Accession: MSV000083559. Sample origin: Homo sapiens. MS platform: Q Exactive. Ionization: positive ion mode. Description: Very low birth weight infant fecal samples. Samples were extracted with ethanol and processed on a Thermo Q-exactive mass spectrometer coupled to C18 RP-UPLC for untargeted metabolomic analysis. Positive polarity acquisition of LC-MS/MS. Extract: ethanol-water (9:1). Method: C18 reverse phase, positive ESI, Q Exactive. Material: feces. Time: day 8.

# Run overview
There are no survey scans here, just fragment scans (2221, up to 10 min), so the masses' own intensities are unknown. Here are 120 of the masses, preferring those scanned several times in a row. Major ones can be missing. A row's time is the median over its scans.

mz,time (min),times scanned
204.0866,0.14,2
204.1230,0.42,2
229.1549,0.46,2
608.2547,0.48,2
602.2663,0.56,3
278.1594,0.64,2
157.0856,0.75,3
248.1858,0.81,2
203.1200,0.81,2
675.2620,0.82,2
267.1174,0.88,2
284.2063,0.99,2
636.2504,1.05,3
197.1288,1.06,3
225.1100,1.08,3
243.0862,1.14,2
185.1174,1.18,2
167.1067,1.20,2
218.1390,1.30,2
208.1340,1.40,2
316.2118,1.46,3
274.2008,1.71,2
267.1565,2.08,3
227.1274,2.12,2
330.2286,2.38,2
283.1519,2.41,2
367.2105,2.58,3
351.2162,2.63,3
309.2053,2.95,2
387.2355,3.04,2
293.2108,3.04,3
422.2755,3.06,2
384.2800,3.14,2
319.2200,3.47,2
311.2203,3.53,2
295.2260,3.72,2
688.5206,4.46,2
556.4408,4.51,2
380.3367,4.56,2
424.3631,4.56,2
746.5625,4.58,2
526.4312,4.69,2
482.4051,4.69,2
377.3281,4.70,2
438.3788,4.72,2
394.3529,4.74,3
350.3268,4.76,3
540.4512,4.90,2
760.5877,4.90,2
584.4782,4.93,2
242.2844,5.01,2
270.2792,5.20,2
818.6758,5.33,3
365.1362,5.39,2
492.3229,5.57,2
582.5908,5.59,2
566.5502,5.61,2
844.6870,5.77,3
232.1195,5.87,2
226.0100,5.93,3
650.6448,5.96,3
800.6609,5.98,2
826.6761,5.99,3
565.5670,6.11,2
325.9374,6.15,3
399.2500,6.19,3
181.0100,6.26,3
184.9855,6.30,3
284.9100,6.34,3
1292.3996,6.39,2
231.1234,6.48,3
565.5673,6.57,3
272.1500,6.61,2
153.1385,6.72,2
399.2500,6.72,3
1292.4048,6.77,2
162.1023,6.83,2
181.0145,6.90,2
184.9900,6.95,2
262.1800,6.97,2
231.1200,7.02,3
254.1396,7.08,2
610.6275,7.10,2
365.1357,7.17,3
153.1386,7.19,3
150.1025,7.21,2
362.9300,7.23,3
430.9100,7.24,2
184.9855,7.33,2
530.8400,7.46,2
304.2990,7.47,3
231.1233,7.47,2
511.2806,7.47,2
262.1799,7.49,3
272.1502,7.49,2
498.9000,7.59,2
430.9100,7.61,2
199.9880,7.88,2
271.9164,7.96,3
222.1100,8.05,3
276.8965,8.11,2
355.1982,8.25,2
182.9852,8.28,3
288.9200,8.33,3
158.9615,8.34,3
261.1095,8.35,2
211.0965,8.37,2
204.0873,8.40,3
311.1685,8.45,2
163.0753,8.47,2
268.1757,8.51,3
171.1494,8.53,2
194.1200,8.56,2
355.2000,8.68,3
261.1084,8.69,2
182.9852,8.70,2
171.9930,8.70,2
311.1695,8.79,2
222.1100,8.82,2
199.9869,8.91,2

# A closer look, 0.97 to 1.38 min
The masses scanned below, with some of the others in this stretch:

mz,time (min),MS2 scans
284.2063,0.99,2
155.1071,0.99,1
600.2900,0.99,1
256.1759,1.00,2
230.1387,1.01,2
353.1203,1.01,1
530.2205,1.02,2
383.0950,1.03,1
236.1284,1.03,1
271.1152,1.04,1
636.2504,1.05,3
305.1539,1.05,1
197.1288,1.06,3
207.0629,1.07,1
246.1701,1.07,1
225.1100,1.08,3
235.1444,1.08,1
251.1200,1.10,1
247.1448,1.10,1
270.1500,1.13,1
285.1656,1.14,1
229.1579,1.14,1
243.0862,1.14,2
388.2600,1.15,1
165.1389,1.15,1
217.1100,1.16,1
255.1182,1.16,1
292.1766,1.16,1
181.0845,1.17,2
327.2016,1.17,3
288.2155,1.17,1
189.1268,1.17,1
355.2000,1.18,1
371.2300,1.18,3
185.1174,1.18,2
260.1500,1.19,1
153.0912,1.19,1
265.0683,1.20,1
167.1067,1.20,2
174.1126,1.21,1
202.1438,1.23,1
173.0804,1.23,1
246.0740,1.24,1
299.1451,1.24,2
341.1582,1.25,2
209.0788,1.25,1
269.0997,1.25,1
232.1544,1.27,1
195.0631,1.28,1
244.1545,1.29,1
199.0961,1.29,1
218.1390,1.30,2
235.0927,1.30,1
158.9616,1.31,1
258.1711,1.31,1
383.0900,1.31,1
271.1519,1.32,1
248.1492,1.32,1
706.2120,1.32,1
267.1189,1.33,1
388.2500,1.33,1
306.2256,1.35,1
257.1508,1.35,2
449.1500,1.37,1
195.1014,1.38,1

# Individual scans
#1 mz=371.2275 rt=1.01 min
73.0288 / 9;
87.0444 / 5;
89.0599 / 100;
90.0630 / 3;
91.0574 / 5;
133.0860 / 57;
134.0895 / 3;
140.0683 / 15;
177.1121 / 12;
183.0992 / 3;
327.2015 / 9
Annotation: Composition C16H35O9+; not identified further.
Annotated peaks:
- m/z 73.0288 C3H5O2+
- m/z 87.0444 C4H7O2+
- m/z 89.0599 C4H9O2+
- m/z 133.0860 C6H13O3+
- m/z 177.1121 C8H17O4+
- m/z 327.2015 C14H31O8+ (C2H4O lost)

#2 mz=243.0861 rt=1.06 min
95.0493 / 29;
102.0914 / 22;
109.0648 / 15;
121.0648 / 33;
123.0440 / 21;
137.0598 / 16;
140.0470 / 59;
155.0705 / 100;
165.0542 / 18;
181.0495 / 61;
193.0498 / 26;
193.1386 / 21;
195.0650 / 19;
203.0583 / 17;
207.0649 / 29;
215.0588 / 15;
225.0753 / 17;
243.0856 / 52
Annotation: C11H15O6+ fits the precursor's mass; [M+H]+ of C11H14O6. Structure not assigned.
Annotated peaks:
- m/z 95.0493 C6H7O+
- m/z 109.0648 C7H9O+
- m/z 121.0648 C8H9O+
- m/z 123.0440 C7H7O2+
- m/z 137.0598 C8H9O2+
- m/z 140.0470 C7H8O3+•
- m/z 155.0705 C8H11O3+ (C3H4O3 lost)
- m/z 165.0542 C9H9O3+ (C2H6O3 lost)
- m/z 181.0495 C9H9O4+ (C2H6O2 lost)
- m/z 193.0498 C10H9O4+
- m/z 195.0650 C10H11O4+ (CH4O2 lost)
- m/z 207.0649 C11H11O4+ (2 H2O lost)
- m/z 225.0753 C11H13O5+ (H2O lost)
- m/z 243.0856 C11H15O6+ precursor

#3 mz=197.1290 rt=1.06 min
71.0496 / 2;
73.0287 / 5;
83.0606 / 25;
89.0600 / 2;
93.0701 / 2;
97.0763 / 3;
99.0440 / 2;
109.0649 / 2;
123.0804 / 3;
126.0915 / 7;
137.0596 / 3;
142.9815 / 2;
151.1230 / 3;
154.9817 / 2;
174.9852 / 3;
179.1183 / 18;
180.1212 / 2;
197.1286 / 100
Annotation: Composition C10H17N2O2+; not identified further.
Annotated peaks:
- m/z 71.0496 C4H7O+
- m/z 73.0287 C3H5O2+
- m/z 83.0606 C4H7N2+
- m/z 93.0701 C7H9+
- m/z 97.0763 C5H9N2+
- m/z 99.0440 C5H7O2+ (C5H10N2 lost)
- m/z 109.0649 C7H9O+ (C3H8N2O lost)
- m/z 123.0804 C8H11O+ (C2H6N2O lost)
- m/z 126.0915 C7H12NO+ (C3H5NO lost)
- m/z 137.0596 C8H9O2+ (C2H8N2 lost)
- m/z 151.1230 C9H15N2+ (CH2O2 lost)
- m/z 179.1183 C10H15N2O+ (H2O lost)
- m/z 197.1286 C10H17N2O2+ precursor

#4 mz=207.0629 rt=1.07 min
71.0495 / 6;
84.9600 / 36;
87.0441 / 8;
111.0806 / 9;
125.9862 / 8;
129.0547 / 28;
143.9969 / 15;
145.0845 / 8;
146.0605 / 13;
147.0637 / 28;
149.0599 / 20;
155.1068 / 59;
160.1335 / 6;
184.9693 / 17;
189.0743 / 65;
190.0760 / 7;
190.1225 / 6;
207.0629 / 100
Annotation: Composition C9H12NaO4+; not identified further. This ion alone may not settle the call.

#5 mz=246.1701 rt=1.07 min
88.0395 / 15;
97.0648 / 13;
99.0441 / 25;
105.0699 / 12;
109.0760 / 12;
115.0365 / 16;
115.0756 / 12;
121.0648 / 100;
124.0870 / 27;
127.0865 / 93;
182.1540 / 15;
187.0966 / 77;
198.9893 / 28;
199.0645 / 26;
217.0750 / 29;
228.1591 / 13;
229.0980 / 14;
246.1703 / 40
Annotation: Composition C12H24NO4+; not identified further.
Annotated peaks:
- m/z 88.0395 C3H6NO2+
- m/z 97.0648 C6H9O+
- m/z 99.0441 C5H7O2+
- m/z 105.0699 C8H9+
- m/z 115.0756 C6H11O2+
- m/z 121.0648 C8H9O+
- m/z 182.1540 C11H20NO+ (CH2O2 + H2O lost)
- m/z 187.0966 C9H15O4+ (C3H9N lost)
- m/z 228.1591 C12H22NO3+ (H2O lost)
- m/z 246.1703 C12H24NO4+ precursor

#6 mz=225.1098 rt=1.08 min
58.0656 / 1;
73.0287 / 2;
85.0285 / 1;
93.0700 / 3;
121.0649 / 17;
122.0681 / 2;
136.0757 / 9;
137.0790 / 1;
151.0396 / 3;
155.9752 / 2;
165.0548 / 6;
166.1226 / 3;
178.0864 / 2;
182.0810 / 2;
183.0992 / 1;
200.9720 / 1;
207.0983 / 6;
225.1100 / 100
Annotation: C10H18NaO4+; most likely C10H18O4 as [M+Na]+. No structure assigned.

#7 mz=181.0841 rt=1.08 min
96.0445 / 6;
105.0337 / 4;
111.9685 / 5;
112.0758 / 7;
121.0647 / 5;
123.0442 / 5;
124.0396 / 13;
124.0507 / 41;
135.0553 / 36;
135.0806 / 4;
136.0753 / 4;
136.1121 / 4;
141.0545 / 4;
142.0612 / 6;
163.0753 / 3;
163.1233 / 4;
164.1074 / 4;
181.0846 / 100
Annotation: Best ion formula, uncertain: C8H14NaO3+. This scan alone may not settle the call.

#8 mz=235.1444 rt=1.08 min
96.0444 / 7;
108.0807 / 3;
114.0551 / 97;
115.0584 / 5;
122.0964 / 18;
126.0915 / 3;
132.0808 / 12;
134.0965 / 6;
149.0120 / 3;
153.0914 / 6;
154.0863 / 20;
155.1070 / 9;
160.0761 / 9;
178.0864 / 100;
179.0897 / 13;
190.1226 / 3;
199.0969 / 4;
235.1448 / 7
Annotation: Best ion formula, uncertain: C13H19N2O2+.
Annotated peaks:
- m/z 96.0444 C5H6NO+
- m/z 114.0551 C5H8NO2+
- m/z 122.0964 C8H12N+
- m/z 132.0808 C9H10N+
- m/z 134.0965 C9H12N+
- m/z 153.0914 C9H13O2+ (C4H6N2 lost)
- m/z 154.0863 C8H12NO2+ (C5H7N lost)
- m/z 155.1070 C9H15O2+ (C4H4N2 lost)
- m/z 160.0761 C10H10NO+ (C3H9NO lost)
- m/z 178.0864 C10H12NO2+ (C3H7N lost)
- m/z 235.1448 C13H19N2O2+ precursor

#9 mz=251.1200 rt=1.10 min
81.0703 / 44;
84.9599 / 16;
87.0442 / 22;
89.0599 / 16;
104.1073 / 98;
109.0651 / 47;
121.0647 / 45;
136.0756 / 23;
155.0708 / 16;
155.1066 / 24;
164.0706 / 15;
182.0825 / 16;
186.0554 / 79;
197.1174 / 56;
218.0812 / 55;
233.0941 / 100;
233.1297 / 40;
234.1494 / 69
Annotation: Low-mass fragments fit 81.0703 C6H9+.

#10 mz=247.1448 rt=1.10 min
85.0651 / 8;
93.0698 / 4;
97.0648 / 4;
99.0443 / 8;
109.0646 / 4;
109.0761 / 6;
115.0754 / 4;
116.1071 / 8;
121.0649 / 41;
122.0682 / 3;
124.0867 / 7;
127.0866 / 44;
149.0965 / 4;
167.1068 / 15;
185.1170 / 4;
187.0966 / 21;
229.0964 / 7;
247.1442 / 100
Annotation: Composition C14H19N2O2+; not identified further.
Annotated peaks:
- m/z 85.0651 C5H9O+
- m/z 93.0698 C7H9+
- m/z 97.0648 C6H9O+
- m/z 99.0443 C5H7O2+
- m/z 109.0646 C7H9O+
- m/z 109.0761 C6H9N2+
- m/z 115.0754 C6H11O2+
- m/z 116.1071 C6H14NO+
- m/z 121.0649 C8H9O+
- m/z 127.0866 C6H11N2O+
- m/z 149.0965 C10H13O+ (C4H6N2O lost)
- m/z 167.1068 C10H15O2+ (C4H4N2 lost)
- m/z 247.1442 C14H19N2O2+ precursor

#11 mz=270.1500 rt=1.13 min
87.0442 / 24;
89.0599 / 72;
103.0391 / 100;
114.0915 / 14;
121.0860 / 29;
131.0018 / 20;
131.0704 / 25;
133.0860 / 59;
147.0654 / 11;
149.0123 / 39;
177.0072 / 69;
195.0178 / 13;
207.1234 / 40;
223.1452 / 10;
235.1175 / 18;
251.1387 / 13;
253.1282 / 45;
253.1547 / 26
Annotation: Best ion formula, uncertain: C17H20NO2+. This spectrum alone may not be enough to confirm it. Much of the strong signal is not assigned to this ion.

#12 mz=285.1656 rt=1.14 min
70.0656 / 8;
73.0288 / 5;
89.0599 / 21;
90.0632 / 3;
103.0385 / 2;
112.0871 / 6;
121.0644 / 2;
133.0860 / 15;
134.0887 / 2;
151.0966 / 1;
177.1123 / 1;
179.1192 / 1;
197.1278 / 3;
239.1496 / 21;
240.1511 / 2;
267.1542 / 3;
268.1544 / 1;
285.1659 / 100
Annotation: Tentative formulas, best first: C10H25N2O7+, score 0.75. Top candidate: [M+H]+ of C10H24N2O7. If C10H25N2O7+: fragment formulas: 267.1542 C10H23N2O6+, 177.1123 C8H17O4+, 151.0966 C6H15O4+, 133.0860 C6H13O3+, 121.0644 C8H9O+, 103.0385 C4H7O3+, 89.0599 C4H9O2+, 73.0288 C3H5O2+, 70.0656 C4H8N+. Losses from the precursor: H2O to 267.1542.

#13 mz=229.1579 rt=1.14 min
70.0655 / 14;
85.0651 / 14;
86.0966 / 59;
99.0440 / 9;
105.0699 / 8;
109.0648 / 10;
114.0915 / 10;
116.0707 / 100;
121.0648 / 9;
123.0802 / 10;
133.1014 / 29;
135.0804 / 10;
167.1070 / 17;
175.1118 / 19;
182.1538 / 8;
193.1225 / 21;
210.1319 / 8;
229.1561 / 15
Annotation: Low-mass fragments fit 133.1014 C10H13+, 105.0699 C8H9+.

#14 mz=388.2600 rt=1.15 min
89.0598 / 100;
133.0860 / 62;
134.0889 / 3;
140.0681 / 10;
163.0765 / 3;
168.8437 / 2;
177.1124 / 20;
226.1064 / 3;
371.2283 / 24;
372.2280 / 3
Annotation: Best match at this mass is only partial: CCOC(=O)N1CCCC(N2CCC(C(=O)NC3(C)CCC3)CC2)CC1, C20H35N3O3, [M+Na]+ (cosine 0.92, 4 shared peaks). Tentative formulas, best first: C20H39NO4P+, score 0.20. Low-mass fragments fit 89.0598 C4H9O2+.

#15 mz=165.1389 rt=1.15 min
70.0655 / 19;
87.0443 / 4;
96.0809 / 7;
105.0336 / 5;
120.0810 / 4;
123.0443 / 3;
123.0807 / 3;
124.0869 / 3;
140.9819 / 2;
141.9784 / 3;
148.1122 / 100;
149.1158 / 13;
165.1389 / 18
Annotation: C10H17N2+; most likely C10H16N2 as [M+H]+. No structure assigned.
Annotated peaks:
- m/z 70.0655 C4H8N+ (C6H9N lost)
- m/z 96.0809 C6H10N+ (C4H7N lost)
- m/z 120.0810 C8H10N+ (C2H7N lost)
- m/z 148.1122 C10H14N+ (NH3 lost)
- m/z 165.1389 C10H17N2+ precursor

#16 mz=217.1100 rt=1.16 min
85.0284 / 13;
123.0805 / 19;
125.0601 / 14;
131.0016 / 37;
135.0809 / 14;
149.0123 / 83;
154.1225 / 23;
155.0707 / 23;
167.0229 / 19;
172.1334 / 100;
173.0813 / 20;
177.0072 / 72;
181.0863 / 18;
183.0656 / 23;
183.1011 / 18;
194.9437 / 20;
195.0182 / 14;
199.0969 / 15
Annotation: Not annotated.

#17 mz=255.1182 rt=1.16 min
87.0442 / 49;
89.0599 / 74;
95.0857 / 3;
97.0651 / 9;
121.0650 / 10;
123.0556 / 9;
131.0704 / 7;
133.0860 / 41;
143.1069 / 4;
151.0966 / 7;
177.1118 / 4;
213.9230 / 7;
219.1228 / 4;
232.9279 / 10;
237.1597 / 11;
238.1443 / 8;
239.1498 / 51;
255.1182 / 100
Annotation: Low-mass fragments fit 89.0599 C4H9O2+, 87.0442 C4H7O2+.

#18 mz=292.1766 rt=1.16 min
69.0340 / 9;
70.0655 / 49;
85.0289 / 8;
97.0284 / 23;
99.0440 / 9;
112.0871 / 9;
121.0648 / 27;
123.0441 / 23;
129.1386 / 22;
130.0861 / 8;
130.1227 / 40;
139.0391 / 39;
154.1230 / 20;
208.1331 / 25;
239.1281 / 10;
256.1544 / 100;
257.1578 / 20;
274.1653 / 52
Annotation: C13H26NO6+; most likely C13H25NO6 as [M+H]+. No structure assigned. Likely class: Organooxygen compounds.
Annotated peaks:
- m/z 69.0340 C4H5O+
- m/z 70.0655 C4H8N+
- m/z 85.0289 C4H5O2+
- m/z 97.0284 C5H5O2+
- m/z 99.0440 C5H7O2+
- m/z 121.0648 C8H9O+
- m/z 123.0441 C7H7O2+
- m/z 130.0861 C6H12NO2+
- m/z 130.1227 C7H16NO+
- m/z 139.0391 C7H7O3+
- m/z 154.1230 C9H16NO+
- m/z 208.1331 C12H18NO2+
- m/z 239.1281 C13H19O4+ (2 H2O + NH3 lost)
- m/z 256.1544 C13H22NO4+ (2 H2O lost)
- m/z 274.1653 C13H24NO5+ (H2O lost)

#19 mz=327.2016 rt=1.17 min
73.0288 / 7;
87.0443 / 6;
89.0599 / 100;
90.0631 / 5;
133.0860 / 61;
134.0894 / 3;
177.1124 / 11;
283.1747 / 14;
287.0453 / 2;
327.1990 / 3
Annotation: Composition C14H31O8+; not identified further. Likely class: Organooxygen compounds.
Annotated peaks:
- m/z 73.0288 C3H5O2+
- m/z 87.0443 C4H7O2+
- m/z 89.0599 C4H9O2+
- m/z 133.0860 C6H13O3+
- m/z 177.1124 C8H17O4+
- m/z 283.1747 C12H27O7+ (C2H4O lost)
- m/z 327.1990 C14H31O8+ precursor

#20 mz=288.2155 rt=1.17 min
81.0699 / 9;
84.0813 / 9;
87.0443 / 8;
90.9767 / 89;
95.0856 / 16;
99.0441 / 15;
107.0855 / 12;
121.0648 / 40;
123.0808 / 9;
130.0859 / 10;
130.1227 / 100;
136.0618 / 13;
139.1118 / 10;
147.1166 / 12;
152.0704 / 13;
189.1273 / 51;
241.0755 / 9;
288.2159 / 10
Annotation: Best ion formula, uncertain: C15H30NO4+. This scan alone may not settle the call.
Annotated peaks:
- m/z 81.0699 C6H9+
- m/z 84.0813 C5H10N+
- m/z 87.0443 C4H7O2+
- m/z 95.0856 C7H11+
- m/z 99.0441 C5H7O2+
- m/z 107.0855 C8H11+
- m/z 121.0648 C8H9O+
- m/z 123.0808 C8H11O+
- m/z 130.0859 C6H12NO2+
- m/z 130.1227 C7H16NO+
- m/z 139.1118 C9H15O+
- m/z 147.1166 C11H15+
- m/z 152.0704 C8H10NO2+
- m/z 189.1273 C13H17O+
- m/z 288.2159 C15H30NO4+ precursor

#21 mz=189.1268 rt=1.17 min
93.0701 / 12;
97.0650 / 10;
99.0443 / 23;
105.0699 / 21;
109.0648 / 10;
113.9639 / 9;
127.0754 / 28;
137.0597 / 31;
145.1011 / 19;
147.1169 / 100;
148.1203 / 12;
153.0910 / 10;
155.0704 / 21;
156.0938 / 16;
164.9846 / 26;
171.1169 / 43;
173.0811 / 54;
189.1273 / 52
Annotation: Best ion formula, uncertain: C13H17O+.
Annotated peaks:
- m/z 93.0701 C7H9+ (C6H8O lost)
- m/z 97.0650 C6H9O+ (C7H8 lost)
- m/z 105.0699 C8H9+ (C5H8O lost)
- m/z 109.0648 C7H9O+ (C6H8 lost)
- m/z 145.1011 C11H13+ (C2H4O lost)
- m/z 147.1169 C11H15+ (C2H2O lost)
- m/z 156.0938 C12H12+•
- m/z 171.1169 C13H15+ (H2O lost)
- m/z 189.1273 C13H17O+ precursor

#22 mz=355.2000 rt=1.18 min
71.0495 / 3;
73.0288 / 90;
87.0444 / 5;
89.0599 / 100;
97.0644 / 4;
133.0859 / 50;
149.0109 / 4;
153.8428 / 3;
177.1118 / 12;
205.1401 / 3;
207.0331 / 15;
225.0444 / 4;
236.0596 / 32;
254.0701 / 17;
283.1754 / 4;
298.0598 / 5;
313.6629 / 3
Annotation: Low-mass fragments fit 89.0599 C4H9O2+, 73.0288 C3H5O2+.

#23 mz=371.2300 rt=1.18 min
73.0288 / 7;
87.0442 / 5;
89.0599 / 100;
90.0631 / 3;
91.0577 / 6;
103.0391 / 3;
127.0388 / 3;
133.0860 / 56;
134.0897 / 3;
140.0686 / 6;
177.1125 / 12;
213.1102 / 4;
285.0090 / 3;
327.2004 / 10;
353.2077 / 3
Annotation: [M+H]+ of C16H34O9, probably Octaethylene glycol, OCCOCCOCCOCCOCCOCCOCCOCCO. Likely class: Organooxygen compounds.
Possible structures for C16H34O9 [M+H]+ (probability):
- Octaethylene glycol, OCCOCCOCCOCCOCCOCCOCCOCCO, p=0.90
- none of these, p=0.10
Annotated peaks:
- m/z 73.0288 C3H5O2+
- m/z 87.0442 C4H7O2+
- m/z 89.0599 C4H9O2+ (*CCOCCO)
- m/z 133.0860 C6H13O3+ (*CCOCCOCCO)
- m/z 177.1125 C8H17O4+ (*CCOCCOCCOCCO)
- m/z 327.2004 C14H31O8+ (C2H4O lost)

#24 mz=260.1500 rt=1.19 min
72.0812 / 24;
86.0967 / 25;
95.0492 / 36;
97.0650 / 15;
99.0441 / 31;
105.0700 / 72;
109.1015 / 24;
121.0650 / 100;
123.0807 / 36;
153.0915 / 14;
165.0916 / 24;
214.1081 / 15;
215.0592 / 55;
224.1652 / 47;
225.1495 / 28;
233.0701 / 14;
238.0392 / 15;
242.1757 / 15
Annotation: Best ion formula, uncertain: C12H22NO5+.
Annotated peaks:
- m/z 72.0812 C4H10N+
- m/z 86.0967 C5H12N+
- m/z 95.0492 C6H7O+
- m/z 97.0650 C6H9O+
- m/z 99.0441 C5H7O2+
- m/z 105.0700 C8H9+
- m/z 109.1015 C8H13+
- m/z 121.0650 C8H9O+
- m/z 123.0807 C8H11O+
- m/z 153.0915 C9H13O2+
- m/z 165.0916 C10H13O2+
- m/z 214.1081 C10H16NO4+ (C2H6O lost)

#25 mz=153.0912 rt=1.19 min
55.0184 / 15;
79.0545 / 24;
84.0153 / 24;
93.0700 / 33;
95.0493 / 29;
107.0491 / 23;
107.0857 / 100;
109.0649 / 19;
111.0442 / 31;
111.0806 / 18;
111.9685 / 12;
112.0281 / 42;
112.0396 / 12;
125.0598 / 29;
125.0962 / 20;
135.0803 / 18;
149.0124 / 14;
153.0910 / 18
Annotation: C9H13O2+; most likely C9H12O2 as [M+H]+. No structure assigned.
Annotated peaks:
- m/z 55.0184 C3H3O+ (C6H10O lost)
- m/z 79.0545 C6H7+ (C3H6O2 lost)
- m/z 93.0700 C7H9+ (C2H4O2 lost)
- m/z 95.0493 C6H7O+ (C3H6O lost)
- m/z 107.0491 C7H7O+ (C2H6O lost)
- m/z 107.0857 C8H11+ (CH2O2 lost)
- m/z 109.0649 C7H9O+ (C2H4O lost)
- m/z 111.0442 C6H7O2+ (C3H6 lost)
- m/z 111.0806 C7H11O+ (C2H2O lost)
- m/z 125.0598 C7H9O2+ (C2H4 lost)
- m/z 125.0962 C8H13O+ (CO lost)
- m/z 135.0803 C9H11O+ (H2O lost)
- m/z 153.0910 C9H13O2+ precursor

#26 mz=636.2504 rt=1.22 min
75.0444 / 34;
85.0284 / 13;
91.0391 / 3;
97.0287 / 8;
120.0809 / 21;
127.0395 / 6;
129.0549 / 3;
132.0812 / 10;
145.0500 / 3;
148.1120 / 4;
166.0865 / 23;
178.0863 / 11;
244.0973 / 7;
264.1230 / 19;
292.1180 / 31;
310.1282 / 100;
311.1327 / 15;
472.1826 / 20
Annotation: C27H42NO16+; most likely C27H41NO16 as [M+H]+. No structure assigned. Likely class: Organooxygen compounds.
Annotated peaks:
- m/z 75.0444 C3H7O2+
- m/z 85.0284 C4H5O2+
- m/z 97.0287 C5H5O2+
- m/z 120.0809 C8H10N+
- m/z 127.0395 C6H7O3+
- m/z 132.0812 C9H10N+
- m/z 166.0865 C9H12NO2+
- m/z 178.0863 C10H12NO2+
- m/z 244.0973 C14H14NO3+
- m/z 264.1230 C14H18NO4+
- m/z 292.1180 C15H18NO5+
- m/z 310.1282 C15H20NO6+
- m/z 472.1826 C21H30NO11+

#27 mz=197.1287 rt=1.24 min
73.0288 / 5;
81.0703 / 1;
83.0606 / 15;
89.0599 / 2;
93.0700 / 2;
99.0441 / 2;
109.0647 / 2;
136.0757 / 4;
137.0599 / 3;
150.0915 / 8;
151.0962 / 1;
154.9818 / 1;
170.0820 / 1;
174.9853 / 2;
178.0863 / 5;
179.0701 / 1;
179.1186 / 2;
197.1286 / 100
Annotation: C10H17N2O2+; most likely C10H16N2O2 as [M+H]+. No structure assigned.
Annotated peaks:
- m/z 73.0288 C3H5O2+
- m/z 81.0703 C6H9+
- m/z 83.0606 C4H7N2+
- m/z 93.0700 C7H9+
- m/z 99.0441 C5H7O2+ (C5H10N2 lost)
- m/z 109.0647 C7H9O+ (C3H8N2O lost)
- m/z 136.0757 C8H10NO+ (C2H7NO lost)
- m/z 137.0599 C8H9O2+ (C2H8N2 lost)
- m/z 150.0915 C9H12NO+ (CH5NO lost)
- m/z 179.1186 C10H15N2O+ (H2O lost)
- m/z 197.1286 C10H17N2O2+ precursor

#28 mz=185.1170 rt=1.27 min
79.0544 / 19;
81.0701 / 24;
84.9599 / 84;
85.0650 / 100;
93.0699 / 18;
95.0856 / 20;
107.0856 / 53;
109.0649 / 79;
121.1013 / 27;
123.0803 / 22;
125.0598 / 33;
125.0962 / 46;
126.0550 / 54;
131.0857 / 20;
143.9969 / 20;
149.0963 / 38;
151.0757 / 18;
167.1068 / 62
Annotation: C10H17O3+; most likely C10H16O3 as [M+H]+. No structure assigned.
Annotated peaks:
- m/z 79.0544 C6H7+
- m/z 81.0701 C6H9+
- m/z 85.0650 C5H9O+
- m/z 93.0699 C7H9+ (C3H8O3 lost)
- m/z 95.0856 C7H11+ (C3H6O3 lost)
- m/z 107.0856 C8H11+ (C2H6O3 lost)
- m/z 109.0649 C7H9O+ (C3H8O2 lost)
- m/z 121.1013 C9H13+ (CH2O2 + H2O lost)
- m/z 123.0803 C8H11O+ (C2H6O2 lost)
- m/z 125.0598 C7H9O2+ (C3H8O lost)
- m/z 125.0962 C8H13O+ (C2H4O2 lost)
- m/z 131.0857 C10H11+ (3 H2O lost)
- m/z 149.0963 C10H13O+ (2 H2O lost)
- m/z 151.0757 C9H11O2+
- m/z 167.1068 C10H15O2+ (H2O lost)

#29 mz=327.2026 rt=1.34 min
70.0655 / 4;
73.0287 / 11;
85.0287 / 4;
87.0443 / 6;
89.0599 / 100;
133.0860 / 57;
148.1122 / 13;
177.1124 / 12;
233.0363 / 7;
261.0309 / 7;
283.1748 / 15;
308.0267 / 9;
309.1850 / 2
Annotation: [M+H]+ of C14H30O8; best candidate, uncertain: heptaethylene glycol, OCCOCCOCCOCCOCCOCCOCCO. Likely class: Organooxygen compounds.
Possible structures for C14H30O8 [M+H]+ (probability):
- heptaethylene glycol, OCCOCCOCCOCCOCCOCCOCCO, p=0.57
- none of these, p=0.43
Annotated peaks:
- m/z 73.0287 C3H5O2+
- m/z 87.0443 C4H7O2+
- m/z 89.0599 C4H9O2+
- m/z 133.0860 C6H13O3+
- m/z 177.1124 C8H17O4+
- m/z 283.1748 C12H27O7+ (C2H4O lost)

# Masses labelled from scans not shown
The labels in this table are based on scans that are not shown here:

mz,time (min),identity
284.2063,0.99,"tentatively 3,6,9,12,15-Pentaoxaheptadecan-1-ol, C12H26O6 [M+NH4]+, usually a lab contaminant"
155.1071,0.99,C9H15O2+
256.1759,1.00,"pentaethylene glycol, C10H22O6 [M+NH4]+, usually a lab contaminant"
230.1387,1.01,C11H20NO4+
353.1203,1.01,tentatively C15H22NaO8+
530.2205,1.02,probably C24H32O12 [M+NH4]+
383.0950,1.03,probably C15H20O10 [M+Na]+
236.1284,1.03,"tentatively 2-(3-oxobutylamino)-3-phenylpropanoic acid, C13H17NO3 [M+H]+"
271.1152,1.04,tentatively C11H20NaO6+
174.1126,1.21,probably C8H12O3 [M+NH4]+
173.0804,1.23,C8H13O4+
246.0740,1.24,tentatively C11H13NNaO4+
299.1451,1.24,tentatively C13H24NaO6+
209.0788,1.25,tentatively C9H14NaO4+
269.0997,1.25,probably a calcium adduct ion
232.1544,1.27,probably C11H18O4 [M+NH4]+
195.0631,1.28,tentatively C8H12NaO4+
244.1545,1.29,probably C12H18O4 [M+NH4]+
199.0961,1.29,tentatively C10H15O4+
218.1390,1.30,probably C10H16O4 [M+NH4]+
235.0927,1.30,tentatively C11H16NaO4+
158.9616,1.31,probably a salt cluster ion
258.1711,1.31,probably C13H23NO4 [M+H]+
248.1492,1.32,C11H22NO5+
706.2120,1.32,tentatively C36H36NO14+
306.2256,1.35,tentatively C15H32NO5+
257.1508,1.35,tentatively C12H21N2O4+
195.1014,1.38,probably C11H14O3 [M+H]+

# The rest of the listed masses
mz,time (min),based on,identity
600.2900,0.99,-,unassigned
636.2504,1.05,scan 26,probably C27H41NO16 [M+H]+
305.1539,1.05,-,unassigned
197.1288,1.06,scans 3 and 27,probably C10H16N2O2 [M+H]+
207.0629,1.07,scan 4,probably C9H12NaO4+
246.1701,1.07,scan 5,C12H24NO4+
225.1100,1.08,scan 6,probably C10H18O4 [M+Na]+
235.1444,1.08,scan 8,tentatively C13H19N2O2+
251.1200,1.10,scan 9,unassigned
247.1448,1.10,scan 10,C14H19N2O2+
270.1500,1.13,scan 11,tentatively C17H20NO2+ (the spectrum may be mixed)
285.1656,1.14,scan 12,unassigned
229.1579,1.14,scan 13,unassigned
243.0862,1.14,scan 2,probably C11H14O6 [M+H]+
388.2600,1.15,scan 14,unassigned
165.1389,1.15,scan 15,probably C10H16N2 [M+H]+
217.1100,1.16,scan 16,unassigned
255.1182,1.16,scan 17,unassigned
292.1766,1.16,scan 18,probably C13H25NO6 [M+H]+
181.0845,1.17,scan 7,tentatively C8H14NaO3+
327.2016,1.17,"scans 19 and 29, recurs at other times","tentatively heptaethylene glycol, C14H30O8 [M+H]+, usually a lab contaminant (perhaps background, or a peak's tail)"
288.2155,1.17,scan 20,tentatively C15H30NO4+
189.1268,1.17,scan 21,tentatively C13H17O+
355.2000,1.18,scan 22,unassigned
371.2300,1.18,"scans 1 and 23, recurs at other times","likely Octaethylene glycol, C16H34O9 [M+H]+, usually a lab contaminant (perhaps background, or a peak's tail)"
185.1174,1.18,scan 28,probably C10H16O3 [M+H]+
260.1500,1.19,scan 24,tentatively C12H22NO5+
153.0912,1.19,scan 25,probably C9H12O2 [M+H]+
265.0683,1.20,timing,probably [M+Na]+ of the molecule that gives 243.0862 (C11H14O6)
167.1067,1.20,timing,probably [M+H-H2O]+ of the molecule that gives 185.1174 (C10H16O3)
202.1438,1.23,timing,probably [M+NH4]+ of the molecule that gives 185.1174 (C10H16O3)
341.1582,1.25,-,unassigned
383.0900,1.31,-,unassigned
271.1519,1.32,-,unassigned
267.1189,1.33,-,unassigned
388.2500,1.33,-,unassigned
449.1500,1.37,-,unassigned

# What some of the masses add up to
- At 1.14 min, 2 masses probably come from one molecule, C11H14O6: 243.0862 [M+H]+ and 265.0683 [M+Na]+.
- At 1.18 min, 3 masses probably come from one molecule, C10H16O3: 185.1174 [M+H]+, 202.1438 [M+NH4]+ and 167.1067 [M+H-H2O]+.